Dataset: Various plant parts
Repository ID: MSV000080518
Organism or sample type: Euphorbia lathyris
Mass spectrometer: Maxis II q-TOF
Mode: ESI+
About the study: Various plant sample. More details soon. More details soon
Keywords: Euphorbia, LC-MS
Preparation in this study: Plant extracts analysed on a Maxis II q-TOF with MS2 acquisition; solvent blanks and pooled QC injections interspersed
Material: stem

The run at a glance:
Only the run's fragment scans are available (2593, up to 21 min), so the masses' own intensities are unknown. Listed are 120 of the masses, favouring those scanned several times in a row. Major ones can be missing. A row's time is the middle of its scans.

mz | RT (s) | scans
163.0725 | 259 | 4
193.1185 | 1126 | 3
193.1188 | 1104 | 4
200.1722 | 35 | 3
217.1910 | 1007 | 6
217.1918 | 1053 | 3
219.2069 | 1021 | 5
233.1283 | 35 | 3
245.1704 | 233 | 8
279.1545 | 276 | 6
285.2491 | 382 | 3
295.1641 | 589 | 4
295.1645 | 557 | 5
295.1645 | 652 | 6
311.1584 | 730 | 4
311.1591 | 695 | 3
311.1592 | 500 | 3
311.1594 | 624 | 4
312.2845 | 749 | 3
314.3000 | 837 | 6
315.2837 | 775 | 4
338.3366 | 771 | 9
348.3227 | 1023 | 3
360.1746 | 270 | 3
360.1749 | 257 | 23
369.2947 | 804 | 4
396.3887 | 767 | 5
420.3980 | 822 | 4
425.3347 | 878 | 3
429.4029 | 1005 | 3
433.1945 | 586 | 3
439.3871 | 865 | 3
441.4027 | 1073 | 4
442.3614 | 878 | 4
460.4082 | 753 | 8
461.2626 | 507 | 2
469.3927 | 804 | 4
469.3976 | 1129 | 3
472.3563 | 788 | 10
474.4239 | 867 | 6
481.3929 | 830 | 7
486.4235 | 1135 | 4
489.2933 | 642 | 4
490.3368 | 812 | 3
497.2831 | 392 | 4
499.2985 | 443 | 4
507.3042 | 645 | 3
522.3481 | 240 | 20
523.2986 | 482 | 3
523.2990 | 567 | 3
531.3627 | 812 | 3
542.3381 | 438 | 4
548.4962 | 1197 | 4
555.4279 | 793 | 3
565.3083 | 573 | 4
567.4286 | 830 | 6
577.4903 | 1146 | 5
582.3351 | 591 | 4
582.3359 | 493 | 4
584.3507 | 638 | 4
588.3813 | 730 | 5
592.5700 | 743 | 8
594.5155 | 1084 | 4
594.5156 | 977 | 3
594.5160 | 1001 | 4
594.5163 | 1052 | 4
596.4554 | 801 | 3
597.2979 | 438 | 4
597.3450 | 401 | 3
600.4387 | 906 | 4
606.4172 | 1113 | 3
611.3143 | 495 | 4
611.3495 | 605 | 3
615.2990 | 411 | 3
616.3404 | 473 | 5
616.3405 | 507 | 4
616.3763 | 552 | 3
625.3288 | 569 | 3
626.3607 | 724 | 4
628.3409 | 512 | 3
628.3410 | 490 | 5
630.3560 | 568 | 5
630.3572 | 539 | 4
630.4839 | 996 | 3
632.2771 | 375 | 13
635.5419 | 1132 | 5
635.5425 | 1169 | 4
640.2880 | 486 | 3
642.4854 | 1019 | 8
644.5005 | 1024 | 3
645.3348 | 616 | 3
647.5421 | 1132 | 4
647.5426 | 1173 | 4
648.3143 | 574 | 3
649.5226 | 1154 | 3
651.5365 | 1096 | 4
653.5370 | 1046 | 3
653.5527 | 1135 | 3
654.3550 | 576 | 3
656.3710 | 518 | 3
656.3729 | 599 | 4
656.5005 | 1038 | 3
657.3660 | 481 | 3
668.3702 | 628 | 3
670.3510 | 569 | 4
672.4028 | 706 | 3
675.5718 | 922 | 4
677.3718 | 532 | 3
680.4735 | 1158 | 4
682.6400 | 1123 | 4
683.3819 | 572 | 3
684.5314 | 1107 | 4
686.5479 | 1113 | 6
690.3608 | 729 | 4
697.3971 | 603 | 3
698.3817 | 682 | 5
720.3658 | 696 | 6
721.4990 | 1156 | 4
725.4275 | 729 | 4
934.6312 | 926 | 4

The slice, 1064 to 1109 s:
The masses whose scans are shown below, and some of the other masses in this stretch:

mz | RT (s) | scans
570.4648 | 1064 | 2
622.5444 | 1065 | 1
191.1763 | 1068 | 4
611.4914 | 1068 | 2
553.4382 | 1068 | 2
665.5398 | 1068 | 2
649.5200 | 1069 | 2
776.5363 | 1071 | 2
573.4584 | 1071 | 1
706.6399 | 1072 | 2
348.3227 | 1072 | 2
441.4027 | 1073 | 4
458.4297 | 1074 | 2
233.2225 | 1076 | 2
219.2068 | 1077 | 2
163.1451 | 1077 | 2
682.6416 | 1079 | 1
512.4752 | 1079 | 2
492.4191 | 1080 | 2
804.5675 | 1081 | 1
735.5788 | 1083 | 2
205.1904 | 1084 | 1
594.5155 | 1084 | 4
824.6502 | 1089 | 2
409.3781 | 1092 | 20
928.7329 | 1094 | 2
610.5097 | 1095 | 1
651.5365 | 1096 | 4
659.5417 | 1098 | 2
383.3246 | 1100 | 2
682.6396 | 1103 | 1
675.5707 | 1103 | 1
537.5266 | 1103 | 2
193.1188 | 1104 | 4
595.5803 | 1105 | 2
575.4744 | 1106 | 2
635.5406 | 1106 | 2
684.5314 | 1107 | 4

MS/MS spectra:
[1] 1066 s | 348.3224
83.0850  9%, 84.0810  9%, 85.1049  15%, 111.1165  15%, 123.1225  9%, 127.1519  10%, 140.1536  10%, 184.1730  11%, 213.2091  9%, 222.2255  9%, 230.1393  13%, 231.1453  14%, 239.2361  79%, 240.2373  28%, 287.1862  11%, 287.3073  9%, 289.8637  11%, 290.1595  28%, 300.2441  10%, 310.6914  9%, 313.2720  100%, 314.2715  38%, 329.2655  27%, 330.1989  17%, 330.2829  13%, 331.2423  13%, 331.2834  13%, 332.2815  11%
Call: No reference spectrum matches. No formula scored well. Fragments with one fitting formula: 111.1165 C8H15+, 84.0810 C5H10N+, 83.0850 C6H11+.

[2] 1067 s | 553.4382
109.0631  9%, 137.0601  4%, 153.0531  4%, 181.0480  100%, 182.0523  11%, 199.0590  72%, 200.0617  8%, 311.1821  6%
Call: Ion C33H61O6+, likely [M+H]+ of C33H60O6; structure open.
Chance of each structure for C33H60O6 [M+H]+: tris(2-ethylhexyl) cyclohexane-1,2,4-tricarboxylate, CCCCC(CC)COC(=O)C1CCC(C(=O)OCC(CC)CCCC)C(C(=O)OCC(CC)CCCC)C1 (0.09); tris(2-ethylhexyl) cyclohexane-1,2,3-tricarboxylate, CCCCC(CC)COC(=O)C1CCCC(C(=O)OCC(CC)CCCC)C1C(=O)OCC(CC)CCCC (0.09); trioctyl cyclohexane-1,3,5-tricarboxylate, CCCCCCCCOC(=O)C1CC(C(=O)OCCCCCCCC)CC(C(=O)OCCCCCCCC)C1 (0.06); tris(2-ethylhexyl) cyclohexane-1,3,5-tricarboxylate, CCCCC(CC)COC(=O)C1CC(C(=O)OCC(CC)CCCC)CC(C(=O)OCC(CC)CCCC)C1 (0.04); tris(6-methylheptyl) cyclohexane-1,3,5-tricarboxylate, CC(C)CCCCCOC(=O)C1CC(C(=O)OCCCCCC(C)C)CC(C(=O)OCCCCCC(C)C)C1 (0.03); not listed (0.69)
Peak formulas, by exact mass: m/z 311.1821 C17H27O5+; m/z 199.0590 C9H11O5+; m/z 181.0480 C9H9O4+; m/z 109.0631 C7H9O+

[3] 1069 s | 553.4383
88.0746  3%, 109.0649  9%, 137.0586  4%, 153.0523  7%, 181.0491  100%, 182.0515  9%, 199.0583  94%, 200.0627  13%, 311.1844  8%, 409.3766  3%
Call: Ion C33H61O6+, likely [M+H]+ of C33H60O6; structure open.
Chance of each structure for C33H60O6 [M+H]+: tris(2-ethylhexyl) cyclohexane-1,2,4-tricarboxylate, CCCCC(CC)COC(=O)C1CCC(C(=O)OCC(CC)CCCC)C(C(=O)OCC(CC)CCCC)C1 (0.09); tris(2-ethylhexyl) cyclohexane-1,2,3-tricarboxylate, CCCCC(CC)COC(=O)C1CCCC(C(=O)OCC(CC)CCCC)C1C(=O)OCC(CC)CCCC (0.09); trioctyl cyclohexane-1,3,5-tricarboxylate, CCCCCCCCOC(=O)C1CC(C(=O)OCCCCCCCC)CC(C(=O)OCCCCCCCC)C1 (0.06); tris(2-ethylhexyl) cyclohexane-1,3,5-tricarboxylate, CCCCC(CC)COC(=O)C1CC(C(=O)OCC(CC)CCCC)CC(C(=O)OCC(CC)CCCC)C1 (0.04); tris(6-methylheptyl) cyclohexane-1,3,5-tricarboxylate, CC(C)CCCCCOC(=O)C1CC(C(=O)OCCCCCC(C)C)CC(C(=O)OCCCCCC(C)C)C1 (0.03); not listed (0.69)
Peak formulas, by exact mass: m/z 311.1844 C17H27O5+; m/z 199.0583 C9H11O5+; m/z 181.0491 C9H9O4+; m/z 109.0649 C7H9O+

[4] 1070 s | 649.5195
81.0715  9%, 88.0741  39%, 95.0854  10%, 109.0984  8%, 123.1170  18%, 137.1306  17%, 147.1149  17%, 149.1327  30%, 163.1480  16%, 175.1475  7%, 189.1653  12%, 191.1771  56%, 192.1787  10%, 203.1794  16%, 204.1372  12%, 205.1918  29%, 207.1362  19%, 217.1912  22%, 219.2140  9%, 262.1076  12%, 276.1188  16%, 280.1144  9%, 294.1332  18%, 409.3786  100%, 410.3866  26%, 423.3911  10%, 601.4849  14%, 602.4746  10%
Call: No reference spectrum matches. No formula scored well. Fragments with one fitting formula: 149.1327 C11H17+, 88.0741 C4H10NO+, 81.0715 C6H9+.

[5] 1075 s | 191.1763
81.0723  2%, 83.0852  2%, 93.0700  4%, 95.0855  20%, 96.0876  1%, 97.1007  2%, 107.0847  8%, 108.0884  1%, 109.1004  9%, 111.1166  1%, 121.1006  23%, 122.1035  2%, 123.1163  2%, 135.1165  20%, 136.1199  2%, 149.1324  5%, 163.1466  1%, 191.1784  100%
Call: The ion is C14H23+.
Peak formulas, by exact mass: m/z 191.1784 C14H23+ (precursor); m/z 163.1466 C12H19+ (C2H4 lost); m/z 149.1324 C11H17+ (C3H6 lost); m/z 135.1165 C10H15+ (C4H8 lost); m/z 123.1163 C9H15+ (C5H8 lost); m/z 121.1006 C9H13+ (C5H10 lost); m/z 111.1166 C8H15+ (C6H8 lost); m/z 109.1004 C8H13+ (C6H10 lost); m/z 107.0847 C8H11+ (C6H12 lost); m/z 97.1007 C7H13+ (C7H10 lost); m/z 95.0855 C7H11+ (C7H12 lost); m/z 93.0700 C7H9+ (C7H14 lost); m/z 83.0852 C6H11+ (C8H12 lost)

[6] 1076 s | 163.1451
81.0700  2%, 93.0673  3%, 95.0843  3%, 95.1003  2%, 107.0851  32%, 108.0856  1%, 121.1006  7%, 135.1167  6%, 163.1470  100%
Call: The ion is C12H19+.
Peak formulas, by exact mass: m/z 163.1470 C12H19+ (precursor); m/z 135.1167 C10H15+ (C2H4 lost); m/z 121.1006 C9H13+ (C3H6 lost); m/z 107.0851 C8H11+ (C4H8 lost); m/z 95.0843 C7H11+ (C5H8 lost); m/z 81.0700 C6H9+ (C6H10 lost)

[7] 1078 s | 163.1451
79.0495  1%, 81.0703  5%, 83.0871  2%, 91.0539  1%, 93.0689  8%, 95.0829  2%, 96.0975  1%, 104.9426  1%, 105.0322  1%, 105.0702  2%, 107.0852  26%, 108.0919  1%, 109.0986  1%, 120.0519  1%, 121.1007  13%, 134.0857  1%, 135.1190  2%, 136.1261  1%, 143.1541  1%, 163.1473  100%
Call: The ion is C12H19+.
Peak formulas, by exact mass: m/z 163.1473 C12H19+ (precursor); m/z 121.1007 C9H13+ (C3H6 lost); m/z 107.0852 C8H11+ (C4H8 lost); m/z 105.0702 C8H9+ (C4H10 lost); m/z 93.0689 C7H9+ (C5H10 lost); m/z 91.0539 C7H7+ (C5H12 lost); m/z 83.0871 C6H11+ (C6H8 lost); m/z 81.0703 C6H9+ (C6H10 lost)

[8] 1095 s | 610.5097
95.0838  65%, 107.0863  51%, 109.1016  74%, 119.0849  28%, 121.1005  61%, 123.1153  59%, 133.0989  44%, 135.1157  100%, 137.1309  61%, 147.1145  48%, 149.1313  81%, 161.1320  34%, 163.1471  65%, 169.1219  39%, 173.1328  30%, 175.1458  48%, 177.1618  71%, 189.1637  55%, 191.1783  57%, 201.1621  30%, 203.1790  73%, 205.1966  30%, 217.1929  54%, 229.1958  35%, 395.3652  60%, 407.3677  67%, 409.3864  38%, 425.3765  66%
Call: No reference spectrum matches. No formula scored well. Fragments with one fitting formula: 109.1016 C8H13+, 107.0863 C8H11+.

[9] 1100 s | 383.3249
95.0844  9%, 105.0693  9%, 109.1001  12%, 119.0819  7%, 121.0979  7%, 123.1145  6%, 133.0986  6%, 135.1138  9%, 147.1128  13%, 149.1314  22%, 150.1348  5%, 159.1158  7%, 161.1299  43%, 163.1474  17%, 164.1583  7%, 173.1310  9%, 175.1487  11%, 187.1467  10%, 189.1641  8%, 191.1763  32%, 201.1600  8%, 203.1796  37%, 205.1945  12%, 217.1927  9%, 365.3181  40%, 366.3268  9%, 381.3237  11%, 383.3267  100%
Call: Formula only (level 4): C22H42N2O3, [M+H]+.
Peak formulas, by exact mass: m/z 365.3181 C22H41N2O2+ (H2O lost); m/z 217.1927 C11H25N2O2+ (C11H18O lost); m/z 205.1945 C15H25+ (C7H18N2O3 lost); m/z 203.1796 C15H23+; m/z 201.1600 C10H21N2O2+ (C12H22O lost); m/z 191.1763 C9H23N2O2+ (C13H20O lost); m/z 189.1641 C14H21+; m/z 187.1467 C14H19+; m/z 175.1487 C13H19+; m/z 173.1310 C13H17+; m/z 163.1474 C12H19+; m/z 161.1299 C7H17N2O2+; m/z 159.1158 C12H15+; m/z 149.1314 C11H17+; m/z 147.1128 C6H15N2O2+; m/z 135.1138 C5H15N2O2+; m/z 133.0986 C5H13N2O2+; m/z 121.0979 C4H13N2O2+; m/z 119.0819 C4H11N2O2+; m/z 109.1001 C8H13+; m/z 105.0693 C8H9+; m/z 95.0844 C7H11+

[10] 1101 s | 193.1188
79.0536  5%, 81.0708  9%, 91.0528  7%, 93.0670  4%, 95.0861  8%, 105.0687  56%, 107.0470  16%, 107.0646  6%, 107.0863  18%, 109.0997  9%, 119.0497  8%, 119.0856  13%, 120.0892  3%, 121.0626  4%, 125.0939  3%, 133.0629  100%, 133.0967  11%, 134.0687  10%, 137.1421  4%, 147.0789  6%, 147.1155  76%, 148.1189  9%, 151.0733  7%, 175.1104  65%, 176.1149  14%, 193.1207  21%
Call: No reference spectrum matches. Formula candidates: C10H18NaO2+, score 0.08. Precursor loses C2H4O2 to 133.0967. Fragments with one fitting formula: 95.0861 C7H11+, 81.0708 C6H9+.

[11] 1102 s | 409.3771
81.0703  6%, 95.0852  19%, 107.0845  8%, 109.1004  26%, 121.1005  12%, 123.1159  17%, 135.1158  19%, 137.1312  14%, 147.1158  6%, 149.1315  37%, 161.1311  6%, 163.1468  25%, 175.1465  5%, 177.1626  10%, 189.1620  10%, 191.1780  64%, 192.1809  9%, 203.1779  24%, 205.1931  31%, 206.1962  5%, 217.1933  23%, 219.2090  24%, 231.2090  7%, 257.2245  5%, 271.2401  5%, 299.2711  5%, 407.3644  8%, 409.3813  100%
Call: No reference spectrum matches. Formula candidates: C25H49N2O2+, score 0.50. Fragments with one fitting formula: 81.0703 C6H9+.

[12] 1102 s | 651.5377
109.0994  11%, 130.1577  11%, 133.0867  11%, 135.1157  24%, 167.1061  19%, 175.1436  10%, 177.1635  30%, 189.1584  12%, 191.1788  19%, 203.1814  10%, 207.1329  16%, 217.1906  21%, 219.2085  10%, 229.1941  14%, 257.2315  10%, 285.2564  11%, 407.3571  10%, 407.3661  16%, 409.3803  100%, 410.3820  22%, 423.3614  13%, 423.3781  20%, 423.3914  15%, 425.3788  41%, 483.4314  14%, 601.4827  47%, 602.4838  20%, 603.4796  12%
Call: Tentative composition C39H72NO6+. The selected precursor is its M+1 isotope peak.

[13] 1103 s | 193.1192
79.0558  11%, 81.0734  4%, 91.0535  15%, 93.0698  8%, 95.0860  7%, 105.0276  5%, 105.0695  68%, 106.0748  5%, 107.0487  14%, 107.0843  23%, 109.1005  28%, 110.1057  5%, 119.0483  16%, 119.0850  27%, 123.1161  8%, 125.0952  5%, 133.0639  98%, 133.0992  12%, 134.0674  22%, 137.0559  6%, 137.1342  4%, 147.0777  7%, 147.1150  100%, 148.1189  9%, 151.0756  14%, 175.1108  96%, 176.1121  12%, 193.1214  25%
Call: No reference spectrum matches. Formula candidates: C10H18NaO2+, score 0.18. Precursor loses CH2O2 to 147.1150, C2H4O2 to 133.0992. Fragments with one fitting formula: 95.0860 C7H11+.

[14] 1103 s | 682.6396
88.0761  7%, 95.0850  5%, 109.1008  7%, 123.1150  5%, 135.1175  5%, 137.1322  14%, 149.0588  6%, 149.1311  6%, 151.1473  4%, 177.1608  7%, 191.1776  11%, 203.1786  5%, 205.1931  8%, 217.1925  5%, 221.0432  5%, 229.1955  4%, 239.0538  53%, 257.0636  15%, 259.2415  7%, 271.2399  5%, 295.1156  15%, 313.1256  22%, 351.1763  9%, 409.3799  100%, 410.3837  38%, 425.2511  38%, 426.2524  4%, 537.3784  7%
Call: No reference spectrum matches. No formula scored well. Fragments with one fitting formula: 135.1175 C10H15+, 88.0761 C4H10NO+.

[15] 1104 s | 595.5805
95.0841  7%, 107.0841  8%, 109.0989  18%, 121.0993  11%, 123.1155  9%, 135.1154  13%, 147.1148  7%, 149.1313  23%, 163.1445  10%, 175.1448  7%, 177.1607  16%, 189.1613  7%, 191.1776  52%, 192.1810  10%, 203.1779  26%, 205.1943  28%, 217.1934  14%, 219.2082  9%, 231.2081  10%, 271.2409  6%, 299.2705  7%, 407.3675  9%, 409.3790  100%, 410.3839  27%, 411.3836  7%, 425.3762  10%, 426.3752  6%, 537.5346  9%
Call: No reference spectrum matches. Formula candidates: C42H75O+, score 0.35.

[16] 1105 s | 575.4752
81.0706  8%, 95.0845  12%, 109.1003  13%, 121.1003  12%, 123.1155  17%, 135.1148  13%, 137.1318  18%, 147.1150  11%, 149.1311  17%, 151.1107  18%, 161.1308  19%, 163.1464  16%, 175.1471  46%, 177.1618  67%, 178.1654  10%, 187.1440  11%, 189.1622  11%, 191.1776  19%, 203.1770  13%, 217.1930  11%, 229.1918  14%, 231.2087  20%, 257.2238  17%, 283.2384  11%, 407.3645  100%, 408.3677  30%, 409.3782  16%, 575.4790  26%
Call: Tentative composition C40H63O2+. A better scan would help confirm this.
Peak formulas, by exact mass: m/z 575.4790 C40H63O2+ (precursor); m/z 409.3782 C30H49+ (C10H14O2 lost); m/z 407.3645 C30H47+ (C10H16O2 lost); m/z 283.2384 C21H31+; m/z 257.2238 C19H29+; m/z 231.2087 C17H27+; m/z 217.1930 C16H25+; m/z 203.1770 C15H23+; m/z 191.1776 C14H23+; m/z 189.1622 C14H21+; m/z 177.1618 C13H21+; m/z 175.1471 C13H19+; m/z 163.1464 C12H19+; m/z 161.1308 C12H17+; m/z 151.1107 C10H15O+; m/z 149.1311 C11H17+; m/z 147.1150 C11H15+; m/z 137.1318 C10H17+; m/z 135.1148 C10H15+; m/z 123.1155 C9H15+; m/z 121.1003 C9H13+; m/z 109.1003 C8H13+; m/z 95.0845 C7H11+; m/z 81.0706 C6H9+

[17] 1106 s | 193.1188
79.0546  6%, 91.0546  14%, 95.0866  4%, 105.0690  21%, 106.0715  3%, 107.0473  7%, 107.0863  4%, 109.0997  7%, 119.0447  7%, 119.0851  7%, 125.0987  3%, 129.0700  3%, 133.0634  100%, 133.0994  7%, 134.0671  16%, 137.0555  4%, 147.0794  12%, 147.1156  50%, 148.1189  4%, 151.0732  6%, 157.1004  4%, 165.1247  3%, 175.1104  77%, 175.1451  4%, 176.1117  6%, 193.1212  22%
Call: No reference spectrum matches. Formula candidates: C10H18NaO2+, score 0.13.

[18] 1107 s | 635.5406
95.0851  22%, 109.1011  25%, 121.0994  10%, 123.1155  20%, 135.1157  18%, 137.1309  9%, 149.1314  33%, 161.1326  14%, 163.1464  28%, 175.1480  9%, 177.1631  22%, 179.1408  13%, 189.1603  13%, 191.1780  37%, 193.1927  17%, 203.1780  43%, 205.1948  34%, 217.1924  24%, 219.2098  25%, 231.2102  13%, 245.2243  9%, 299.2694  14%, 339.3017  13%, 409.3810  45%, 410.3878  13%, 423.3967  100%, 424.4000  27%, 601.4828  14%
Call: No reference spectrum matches. Formula candidates: C43H71O3+, score 0.50.

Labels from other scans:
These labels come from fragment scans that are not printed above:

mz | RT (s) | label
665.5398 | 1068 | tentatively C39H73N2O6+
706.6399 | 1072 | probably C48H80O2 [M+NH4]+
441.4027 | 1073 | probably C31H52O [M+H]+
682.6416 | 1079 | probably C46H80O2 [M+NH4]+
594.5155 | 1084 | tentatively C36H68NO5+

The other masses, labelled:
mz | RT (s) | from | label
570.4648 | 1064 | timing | probably [M+NH4]+ of the molecule that gives 553.4382 (C33H60O6)
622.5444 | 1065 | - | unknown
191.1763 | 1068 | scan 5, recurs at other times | C14H23+ (perhaps background, or a peak's tail)
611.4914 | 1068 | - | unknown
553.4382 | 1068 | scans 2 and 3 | probably C33H60O6 [M+H]+
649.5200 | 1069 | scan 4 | unknown
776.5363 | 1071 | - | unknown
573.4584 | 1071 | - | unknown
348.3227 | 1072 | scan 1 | unknown
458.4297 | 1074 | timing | probably [M+NH4]+ of the molecule that gives 441.4027 (C31H52O)
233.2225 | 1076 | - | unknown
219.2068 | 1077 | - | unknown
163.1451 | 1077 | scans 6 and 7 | C12H19+
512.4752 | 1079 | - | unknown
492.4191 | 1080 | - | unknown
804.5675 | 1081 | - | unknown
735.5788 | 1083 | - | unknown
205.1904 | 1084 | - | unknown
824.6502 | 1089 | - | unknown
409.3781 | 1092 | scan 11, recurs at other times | unknown (perhaps background, or a peak's tail)
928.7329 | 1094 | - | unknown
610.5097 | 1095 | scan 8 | unknown
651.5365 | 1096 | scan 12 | perhaps an isotope peak of C39H72NO6+
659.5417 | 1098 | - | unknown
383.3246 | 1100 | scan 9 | probably C22H42N2O3 [M+H]+
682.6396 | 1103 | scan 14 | unknown
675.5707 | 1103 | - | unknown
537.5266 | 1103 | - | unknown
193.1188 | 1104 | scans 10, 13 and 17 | unknown
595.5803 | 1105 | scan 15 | unknown
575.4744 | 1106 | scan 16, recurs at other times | tentatively C40H63O2+ (perhaps background, or a peak's tail)
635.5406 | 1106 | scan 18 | unknown
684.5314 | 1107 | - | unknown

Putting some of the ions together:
- At 1068 s, 2 masses probably come from one molecule, C33H60O6: 553.4382 [M+H]+ and 570.4648 [M+NH4]+.
- At 1073 s, 2 masses probably come from one molecule, C31H52O: 441.4027 [M+H]+ and 458.4297 [M+NH4]+.